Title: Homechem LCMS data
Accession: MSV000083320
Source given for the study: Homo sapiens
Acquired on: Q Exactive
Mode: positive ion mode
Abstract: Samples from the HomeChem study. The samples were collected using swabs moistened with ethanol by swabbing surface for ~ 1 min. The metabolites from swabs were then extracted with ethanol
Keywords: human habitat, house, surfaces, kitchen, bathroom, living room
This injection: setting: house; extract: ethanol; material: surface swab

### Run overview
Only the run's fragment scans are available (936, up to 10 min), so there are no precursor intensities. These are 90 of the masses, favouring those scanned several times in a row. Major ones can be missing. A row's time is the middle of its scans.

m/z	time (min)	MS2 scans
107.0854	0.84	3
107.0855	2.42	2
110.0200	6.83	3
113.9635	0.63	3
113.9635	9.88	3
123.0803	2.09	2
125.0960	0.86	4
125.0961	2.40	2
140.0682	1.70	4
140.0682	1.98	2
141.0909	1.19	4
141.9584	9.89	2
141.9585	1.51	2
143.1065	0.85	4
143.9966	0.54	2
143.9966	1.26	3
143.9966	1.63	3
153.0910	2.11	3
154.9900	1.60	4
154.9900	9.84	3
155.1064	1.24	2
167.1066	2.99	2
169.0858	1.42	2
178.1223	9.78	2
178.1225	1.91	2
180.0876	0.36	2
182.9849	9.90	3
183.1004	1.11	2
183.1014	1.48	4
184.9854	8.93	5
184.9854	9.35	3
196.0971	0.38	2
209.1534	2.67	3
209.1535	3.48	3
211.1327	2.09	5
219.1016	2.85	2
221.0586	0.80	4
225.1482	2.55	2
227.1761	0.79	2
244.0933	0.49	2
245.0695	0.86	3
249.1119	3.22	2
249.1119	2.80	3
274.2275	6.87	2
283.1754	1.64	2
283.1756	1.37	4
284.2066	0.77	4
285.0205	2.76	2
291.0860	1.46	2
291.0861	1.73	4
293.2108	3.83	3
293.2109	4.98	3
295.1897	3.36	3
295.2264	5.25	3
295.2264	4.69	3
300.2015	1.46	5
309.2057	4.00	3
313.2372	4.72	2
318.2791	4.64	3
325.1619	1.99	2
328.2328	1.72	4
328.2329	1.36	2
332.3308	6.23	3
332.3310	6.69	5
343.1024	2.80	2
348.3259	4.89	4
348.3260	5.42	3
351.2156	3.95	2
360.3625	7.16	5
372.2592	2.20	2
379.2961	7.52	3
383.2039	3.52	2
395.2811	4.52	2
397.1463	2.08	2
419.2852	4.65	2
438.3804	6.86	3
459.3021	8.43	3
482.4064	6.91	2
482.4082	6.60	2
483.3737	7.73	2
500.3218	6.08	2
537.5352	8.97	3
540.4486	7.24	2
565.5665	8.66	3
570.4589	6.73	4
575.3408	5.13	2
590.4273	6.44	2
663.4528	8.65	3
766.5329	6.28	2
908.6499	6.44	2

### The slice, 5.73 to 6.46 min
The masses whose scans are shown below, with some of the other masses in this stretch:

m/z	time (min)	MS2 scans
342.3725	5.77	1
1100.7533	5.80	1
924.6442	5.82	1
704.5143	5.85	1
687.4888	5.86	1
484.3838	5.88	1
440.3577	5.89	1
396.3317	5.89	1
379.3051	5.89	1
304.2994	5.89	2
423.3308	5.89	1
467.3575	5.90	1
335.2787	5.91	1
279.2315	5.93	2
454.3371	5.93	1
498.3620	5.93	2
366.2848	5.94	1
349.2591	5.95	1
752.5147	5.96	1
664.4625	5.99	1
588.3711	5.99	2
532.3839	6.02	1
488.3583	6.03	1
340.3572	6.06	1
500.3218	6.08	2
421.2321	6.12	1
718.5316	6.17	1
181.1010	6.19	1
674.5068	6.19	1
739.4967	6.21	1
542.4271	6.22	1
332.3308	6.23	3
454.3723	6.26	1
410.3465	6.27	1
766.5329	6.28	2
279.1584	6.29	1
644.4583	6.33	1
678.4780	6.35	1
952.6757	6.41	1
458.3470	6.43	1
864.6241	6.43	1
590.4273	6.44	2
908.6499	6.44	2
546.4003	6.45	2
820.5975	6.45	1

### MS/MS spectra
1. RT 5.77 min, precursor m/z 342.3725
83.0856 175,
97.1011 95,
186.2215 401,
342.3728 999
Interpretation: The ion is C22H48NO+. Confidence 1.00.
Fragment ions:
  m/z 342.3728 precursor
  m/z 186.2215 C12H28N+ (C10H20O lost)
  m/z 97.1011 C7H13+
  m/z 83.0856 C6H11+

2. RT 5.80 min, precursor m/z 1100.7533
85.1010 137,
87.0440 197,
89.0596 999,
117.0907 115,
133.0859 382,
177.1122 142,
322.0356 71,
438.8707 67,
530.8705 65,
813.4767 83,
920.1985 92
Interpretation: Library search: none. No formula scored well. By mass alone: 133.0859 C6H13O3+, 117.0907 C6H13O2+, 89.0596 C4H9O2+, 87.0440 C4H7O2+, 85.1010 C6H13+. Commonly read as 133.0859 (polyethylene glycol unit), 89.0596 (polyethylene glycol unit), though other structures fit.

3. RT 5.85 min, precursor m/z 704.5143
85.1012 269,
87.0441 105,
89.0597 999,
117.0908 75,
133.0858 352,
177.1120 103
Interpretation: [M+NH4]+ of C34H70O13; a weak lead is CCCCCCCCCCOCCOCCOCCOCCOCCOCCOCCOCCOCCOCCOCCOCCO or something close to it. Confidence 0.54. Class: Organooxygen compounds.
Fragment ions:
  m/z 177.1120 C8H17O4+
  m/z 133.0858 C6H13O3+
  m/z 117.0908 C6H13O2+
  m/z 89.0597 C4H9O2+
  m/z 87.0441 C4H7O2+
  m/z 85.1012 C6H13+

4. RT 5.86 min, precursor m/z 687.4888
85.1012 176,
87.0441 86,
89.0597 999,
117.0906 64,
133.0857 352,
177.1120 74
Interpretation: Comes out with scan 3, and together they fit one molecule, C34H70O13, as [M+NH4]+ there and [M+H]+ here. That would make the ion C34H71O13+.
Ranked candidates for C34H70O13 [M+H]+:
  CCCCCCCCCCOCCOCCOCCOCCOCCOCCOCCOCCOCCOCCOCCOCCO: 0.48
  other: 0.52
Fragment ions:
  m/z 177.1120 C8H17O4+
  m/z 133.0857 C6H13O3+
  m/z 117.0906 C6H13O2+
  m/z 89.0597 C4H9O2+
  m/z 87.0441 C4H7O2+
  m/z 85.1012 C6H13+

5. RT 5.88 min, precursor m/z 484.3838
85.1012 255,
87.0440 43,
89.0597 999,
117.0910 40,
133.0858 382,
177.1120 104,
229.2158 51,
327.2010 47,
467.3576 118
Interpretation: [M+NH4]+ of C24H50O8; a weak lead is CCCCCCCCCCOCCOCCOCCOCCOCCOCCOCCO or something close to it. Confidence 0.66.
Fragment ions:
  m/z 467.3576 C24H51O8+ (NH3 lost)
  m/z 327.2010 C14H31O8+ (C10H23N lost)
  m/z 229.2158 C14H29O2+
  m/z 177.1120 C8H17O4+
  m/z 133.0858 C6H13O3+
  m/z 117.0910 C6H13O2+
  m/z 89.0597 C4H9O2+
  m/z 87.0440 C4H7O2+
  m/z 85.1012 C6H13+

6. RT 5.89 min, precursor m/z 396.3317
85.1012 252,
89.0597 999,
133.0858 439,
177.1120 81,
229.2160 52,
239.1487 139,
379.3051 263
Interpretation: [M+NH4]+ of C20H42O6; a weak lead is 2-[2-[2-[2-(2-decoxyethoxy)ethoxy]ethoxy]ethoxy]ethanol, CCCCCCCCCCOCCOCCOCCOCCOCCO or something close to it. Confidence 0.52. Class: Organooxygen compounds.
Fragment ions:
  m/z 379.3051 C20H43O6+ (NH3 lost)
  m/z 239.1487 C10H23O6+ (C10H23N lost)
  m/z 177.1120 C8H17O4+
  m/z 133.0858 C6H13O3+
  m/z 89.0597 C4H9O2+
  m/z 85.1012 C6H13+

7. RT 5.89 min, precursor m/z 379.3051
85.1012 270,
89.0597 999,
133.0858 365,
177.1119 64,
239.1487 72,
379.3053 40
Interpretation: Appears at about the same time as scan 6, and the two masses fit one molecule, C20H42O6, as [M+NH4]+ there and [M+H]+ here. So this ion is probably C20H43O6+.
Fragment ions:
  m/z 379.3053 precursor
  m/z 239.1487 C10H23O6+ (C10H20 lost)
  m/z 177.1119 C8H17O4+
  m/z 133.0858 C6H13O3+
  m/z 89.0597 C4H9O2+
  m/z 85.1012 C6H13+

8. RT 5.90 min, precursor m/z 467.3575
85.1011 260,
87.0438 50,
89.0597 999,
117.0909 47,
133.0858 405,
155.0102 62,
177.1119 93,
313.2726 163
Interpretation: Comes out with scan 5, and the two masses fit one molecule, C24H50O8, as [M+NH4]+ there and [M+H]+ here. The ion is then C24H51O8+.
Ranked candidates for C24H50O8 [M+H]+:
  CCCCCCCCCCOCCOCCOCCOCCOCCOCCOCCO: 0.47
  other: 0.53
Fragment ions:
  m/z 177.1119 C8H17O4+
  m/z 133.0858 C6H13O3+
  m/z 117.0909 C6H13O2+
  m/z 89.0597 C4H9O2+
  m/z 87.0438 C4H7O2+
  m/z 85.1011 C6H13+

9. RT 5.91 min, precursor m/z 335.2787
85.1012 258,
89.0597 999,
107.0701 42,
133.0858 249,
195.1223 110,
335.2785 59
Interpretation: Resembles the [M+H]+ spectrum of Tetraethyleneglycol monobutyl ether (CCCCOCCOCCOCCOCCO, m/z 251.1853); the precursor differs by +C6H12. Ion C18H39O5+, neutral C18H38O5. Treat the relationship as a lead only.
Fragment ions:
  m/z 335.2785 precursor
  m/z 195.1223 C8H19O5+ (C10H20 lost)
  m/z 107.0701 C4H11O3+

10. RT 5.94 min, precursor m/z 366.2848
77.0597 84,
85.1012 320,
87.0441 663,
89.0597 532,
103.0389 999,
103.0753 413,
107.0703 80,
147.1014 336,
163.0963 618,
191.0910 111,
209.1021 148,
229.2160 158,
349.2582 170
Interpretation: Likely formula C18H36O6 ([M+NH4]+, ion C18H40NO6+). Confidence 0.97.
Ranked candidates for C18H36O6 [M+NH4]+:
  2-[2-[2-(2-decoxyethoxy)ethoxy]ethoxy]acetic acid, CCCCCCCCCCOCCOCCOCCOCC(=O)O: 0.44
  other: 0.56
Fragment ions:
  m/z 349.2582 C18H37O6+ (NH3 lost)
  m/z 229.2160 C14H29O2+ (C4H11NO4 lost)
  m/z 209.1021 C8H17O6+ (C10H23N lost)
  m/z 191.0910 C8H15O5+
  m/z 163.0963 C7H15O4+
  m/z 147.1014 C7H15O3+
  m/z 107.0703 C4H11O3+
  m/z 103.0753 C5H11O2+
  m/z 103.0389 C4H7O3+
  m/z 89.0597 C4H9O2+
  m/z 87.0441 C4H7O2+
  m/z 85.1012 C6H13+
  m/z 77.0597 C3H9O2+

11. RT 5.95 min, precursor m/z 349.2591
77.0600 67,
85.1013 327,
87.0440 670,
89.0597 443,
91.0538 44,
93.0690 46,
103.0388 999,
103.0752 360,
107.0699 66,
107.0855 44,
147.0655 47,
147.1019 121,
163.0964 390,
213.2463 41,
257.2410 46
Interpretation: Appears at about the same time as scan 10, and together they fit one molecule, C18H36O6, as [M+NH4]+ there and [M+H]+ here. That would make the ion C18H37O6+.
Ranked candidates for C18H36O6 [M+H]+:
  2-[2-[2-(2-decoxyethoxy)ethoxy]ethoxy]acetic acid, CCCCCCCCCCOCCOCCOCCOCC(=O)O: 0.12
  other: 0.88
Fragment ions:
  m/z 163.0964 C7H15O4+ (C11H22O2 lost)
  m/z 147.1019 C7H15O3+
  m/z 147.0655 C6H11O4+
  m/z 107.0855 C8H11+
  m/z 107.0699 C4H11O3+
  m/z 103.0752 C5H11O2+
  m/z 103.0388 C4H7O3+
  m/z 93.0690 C7H9+
  m/z 91.0538 C7H7+
  m/z 89.0597 C4H9O2+
  m/z 87.0440 C4H7O2+
  m/z 85.1013 C6H13+
  m/z 77.0600 C3H9O2+

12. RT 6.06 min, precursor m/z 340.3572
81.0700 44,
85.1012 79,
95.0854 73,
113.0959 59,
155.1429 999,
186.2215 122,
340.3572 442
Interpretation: The ion is C22H46NO+. Confidence 1.00.
Fragment ions:
  m/z 340.3572 precursor
  m/z 186.2215 C12H28N+ (C10H18O lost)
  m/z 155.1429 C10H19O+ (C12H27N lost)
  m/z 113.0959 C7H13O+
  m/z 95.0854 C7H11+
  m/z 85.1012 C6H13+
  m/z 81.0700 C6H9+

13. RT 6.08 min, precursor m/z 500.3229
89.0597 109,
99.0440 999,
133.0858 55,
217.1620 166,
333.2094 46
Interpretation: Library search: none. No formula scored well. By mass alone: 133.0858 C6H13O3+, 99.0440 C5H7O2+, 89.0597 C4H9O2+.

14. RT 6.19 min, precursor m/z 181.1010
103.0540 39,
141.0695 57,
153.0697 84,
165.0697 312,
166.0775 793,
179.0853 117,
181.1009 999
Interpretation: The ion is C14H13+. Confidence 1.00.
Fragment ions:
  m/z 181.1009 precursor
  m/z 166.0775 C13H10+•
  m/z 165.0697 C13H9+ (CH4 lost)
  m/z 153.0697 C12H9+ (C2H4 lost)
  m/z 141.0695 C11H9+ (C3H4 lost)
  m/z 103.0540 C8H7+ (C6H6 lost)

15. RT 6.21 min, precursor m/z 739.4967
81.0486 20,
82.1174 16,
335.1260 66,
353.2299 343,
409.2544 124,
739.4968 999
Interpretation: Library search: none. Formula candidates: C39H72NaO11+ 0.11.

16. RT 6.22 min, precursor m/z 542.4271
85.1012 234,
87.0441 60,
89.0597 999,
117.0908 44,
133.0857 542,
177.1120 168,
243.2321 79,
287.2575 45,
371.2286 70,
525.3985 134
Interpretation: Likely formula C27H56O9 ([M+NH4]+, ion C27H60NO9+). Confidence 0.96. Class: Organooxygen compounds.
Fragment ions:
  m/z 525.3985 C27H57O9+ (NH3 lost)
  m/z 371.2286 C16H35O9+ (C11H25N lost)
  m/z 287.2575 C17H35O3+
  m/z 243.2321 C15H31O2+
  m/z 177.1120 C8H17O4+
  m/z 133.0857 C6H13O3+
  m/z 117.0908 C6H13O2+
  m/z 89.0597 C4H9O2+
  m/z 87.0441 C4H7O2+
  m/z 85.1012 C6H13+

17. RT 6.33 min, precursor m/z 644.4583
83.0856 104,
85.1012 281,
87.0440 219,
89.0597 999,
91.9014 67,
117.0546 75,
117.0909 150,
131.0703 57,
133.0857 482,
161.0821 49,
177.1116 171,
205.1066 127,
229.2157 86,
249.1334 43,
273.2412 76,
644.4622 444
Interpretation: Likely formula C31H62O12 ([M+NH4]+, ion C31H66NO12+). Confidence 0.95. Class: Carboxylic acids and derivatives.
Ranked candidates for C31H62O12 [M+NH4]+:
  CCCCCCCCCCOCCOCCOCCOCCOCCOCCOCCOCCOCCOCCC(=O)O: 0.25
  CCCCCCCCCCOCCOCCOCCOCCOCCOCCOCCOCCOCCOCCOC=O (in silico): 0.04
  other: 0.71
Fragment ions:
  m/z 644.4622 precursor
  m/z 273.2412 C16H33O3+
  m/z 249.1334 C11H21O6+
  m/z 229.2157 C14H29O2+
  m/z 205.1066 C9H17O5+
  m/z 177.1116 C8H17O4+
  m/z 133.0857 C6H13O3+
  m/z 131.0703 C6H11O3+
  m/z 117.0909 C6H13O2+
  m/z 117.0546 C5H9O3+
  m/z 89.0597 C4H9O2+
  m/z 87.0440 C4H7O2+
  m/z 85.1012 C6H13+
  m/z 83.0856 C6H11+

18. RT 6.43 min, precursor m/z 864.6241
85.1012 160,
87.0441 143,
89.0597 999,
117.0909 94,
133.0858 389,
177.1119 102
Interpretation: Likely formula C42H86O16 ([M+NH4]+, ion C42H90NO16+). Confidence 0.91. Class: Organooxygen compounds.
Fragment ions:
  m/z 177.1119 C8H17O4+
  m/z 133.0858 C6H13O3+
  m/z 117.0909 C6H13O2+
  m/z 89.0597 C4H9O2+
  m/z 87.0441 C4H7O2+
  m/z 85.1012 C6H13+

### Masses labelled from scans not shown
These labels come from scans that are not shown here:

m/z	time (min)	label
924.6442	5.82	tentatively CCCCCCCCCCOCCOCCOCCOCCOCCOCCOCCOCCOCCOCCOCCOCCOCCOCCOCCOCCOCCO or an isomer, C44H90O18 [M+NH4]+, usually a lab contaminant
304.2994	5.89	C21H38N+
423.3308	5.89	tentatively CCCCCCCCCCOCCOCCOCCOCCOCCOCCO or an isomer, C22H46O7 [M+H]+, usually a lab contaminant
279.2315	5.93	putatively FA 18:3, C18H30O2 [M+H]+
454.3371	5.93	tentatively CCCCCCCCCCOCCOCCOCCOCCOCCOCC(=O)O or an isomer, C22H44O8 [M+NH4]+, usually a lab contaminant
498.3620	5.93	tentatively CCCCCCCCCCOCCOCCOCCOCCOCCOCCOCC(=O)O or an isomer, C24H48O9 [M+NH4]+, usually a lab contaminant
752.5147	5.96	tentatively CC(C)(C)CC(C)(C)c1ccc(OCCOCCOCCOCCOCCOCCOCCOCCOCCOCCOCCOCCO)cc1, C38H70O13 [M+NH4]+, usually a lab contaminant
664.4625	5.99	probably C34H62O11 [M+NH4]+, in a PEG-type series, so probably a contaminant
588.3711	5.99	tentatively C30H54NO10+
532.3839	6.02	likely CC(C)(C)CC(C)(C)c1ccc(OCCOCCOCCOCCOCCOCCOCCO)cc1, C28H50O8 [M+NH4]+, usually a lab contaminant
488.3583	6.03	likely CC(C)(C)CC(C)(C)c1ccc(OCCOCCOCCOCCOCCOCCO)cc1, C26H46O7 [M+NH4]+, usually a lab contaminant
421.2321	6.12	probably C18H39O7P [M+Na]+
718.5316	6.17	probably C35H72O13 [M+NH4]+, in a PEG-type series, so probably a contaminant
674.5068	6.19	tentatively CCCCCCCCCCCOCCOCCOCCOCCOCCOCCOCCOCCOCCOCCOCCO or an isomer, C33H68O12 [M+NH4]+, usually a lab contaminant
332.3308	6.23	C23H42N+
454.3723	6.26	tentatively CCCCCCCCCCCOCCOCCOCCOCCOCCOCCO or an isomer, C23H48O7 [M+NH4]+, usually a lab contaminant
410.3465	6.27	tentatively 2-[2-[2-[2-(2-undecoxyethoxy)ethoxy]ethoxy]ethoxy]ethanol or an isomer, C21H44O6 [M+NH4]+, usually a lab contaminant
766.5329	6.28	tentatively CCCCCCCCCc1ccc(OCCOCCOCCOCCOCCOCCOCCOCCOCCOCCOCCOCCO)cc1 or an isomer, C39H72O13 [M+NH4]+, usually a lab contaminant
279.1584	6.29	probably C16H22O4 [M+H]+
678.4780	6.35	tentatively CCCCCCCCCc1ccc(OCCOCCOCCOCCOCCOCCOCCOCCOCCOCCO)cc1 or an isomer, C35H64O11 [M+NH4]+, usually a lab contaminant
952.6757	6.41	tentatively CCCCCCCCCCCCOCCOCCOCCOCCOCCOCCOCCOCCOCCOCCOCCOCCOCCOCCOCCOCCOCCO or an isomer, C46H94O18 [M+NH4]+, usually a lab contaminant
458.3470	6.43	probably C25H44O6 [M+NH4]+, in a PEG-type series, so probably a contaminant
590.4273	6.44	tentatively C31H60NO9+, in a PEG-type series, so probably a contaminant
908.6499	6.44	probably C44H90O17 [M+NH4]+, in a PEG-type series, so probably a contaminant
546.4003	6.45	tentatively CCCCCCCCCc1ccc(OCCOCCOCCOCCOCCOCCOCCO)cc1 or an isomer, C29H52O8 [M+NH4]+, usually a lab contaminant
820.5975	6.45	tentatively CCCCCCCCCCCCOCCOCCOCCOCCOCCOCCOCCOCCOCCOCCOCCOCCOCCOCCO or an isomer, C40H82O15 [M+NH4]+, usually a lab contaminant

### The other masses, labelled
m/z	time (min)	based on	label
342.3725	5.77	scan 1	C22H48NO+
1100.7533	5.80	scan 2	unassigned
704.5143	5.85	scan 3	tentatively CCCCCCCCCCOCCOCCOCCOCCOCCOCCOCCOCCOCCOCCOCCOCCO or an isomer, C34H70O13 [M+NH4]+, usually a lab contaminant
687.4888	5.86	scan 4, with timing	probably [M+H]+ of the molecule that gives 704.5143 (C34H70O13), usually a lab contaminant
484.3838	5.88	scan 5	tentatively CCCCCCCCCCOCCOCCOCCOCCOCCOCCOCCO or an isomer, C24H50O8 [M+NH4]+, usually a lab contaminant
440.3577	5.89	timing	probably [M+NH4]+ of the molecule that gives 423.3308 (tentatively CCCCCCCCCCOCCOCCOCCOCCOCCOCCO or an isomer), usually a lab contaminant
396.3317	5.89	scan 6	tentatively 2-[2-[2-[2-(2-decoxyethoxy)ethoxy]ethoxy]ethoxy]ethanol or an isomer, C20H42O6 [M+NH4]+, usually a lab contaminant
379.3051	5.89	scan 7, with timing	probably [M+H]+ of the molecule that gives 396.3317 (C20H42O6), usually a lab contaminant
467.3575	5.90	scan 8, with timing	probably [M+H]+ of the molecule that gives 484.3838 (tentatively CCCCCCCCCCOCCOCCOCCOCCOCCOCCOCCO or an isomer), usually a lab contaminant
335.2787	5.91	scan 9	probably C18H38O5 [M+H]+
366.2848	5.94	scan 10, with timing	probably [M+NH4]+ of the molecule that gives 349.2591 (C18H36O6)
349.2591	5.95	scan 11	probably C18H36O6 [M+H]+
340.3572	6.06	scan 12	C22H46NO+
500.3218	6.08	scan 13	unassigned
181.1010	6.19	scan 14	C14H13+
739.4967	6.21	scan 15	unassigned
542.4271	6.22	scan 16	probably C27H56O9 [M+NH4]+, in a PEG-type series, so probably a contaminant
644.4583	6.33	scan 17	probably C31H62O12 [M+NH4]+
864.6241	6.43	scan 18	probably C42H86O16 [M+NH4]+, in a PEG-type series, so probably a contaminant

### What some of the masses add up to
- At 5.85 min, 2 masses probably come from one molecule, tentatively CCCCCCCCCCOCCOCCOCCOCCOCCOCCOCCOCCOCCOCCOCCOCCO or an isomer (C34H70O13), usually a lab contaminant: 704.5143 [M+NH4]+ and 687.4888 [M+H]+.
- At 5.88 min, 2 masses probably come from one molecule, tentatively CCCCCCCCCCOCCOCCOCCOCCOCCOCCOCCO or an isomer (C24H50O8), usually a lab contaminant: 484.3838 [M+NH4]+ and 467.3575 [M+H]+.
- At 5.89 min, 2 masses probably come from one molecule, tentatively 2-[2-[2-[2-(2-decoxyethoxy)ethoxy]ethoxy]ethoxy]ethanol or an isomer (C20H42O6), usually a lab contaminant: 396.3317 [M+NH4]+ and 379.3051 [M+H]+.
- At 5.89 min, 2 masses probably come from one molecule, tentatively CCCCCCCCCCOCCOCCOCCOCCOCCOCCO or an isomer (C22H46O7), usually a lab contaminant: 423.3308 [M+H]+ and 440.3577 [M+NH4]+.
- At 5.95 min, 2 masses probably come from one molecule, C18H36O6: 349.2591 [M+H]+ and 366.2848 [M+NH4]+.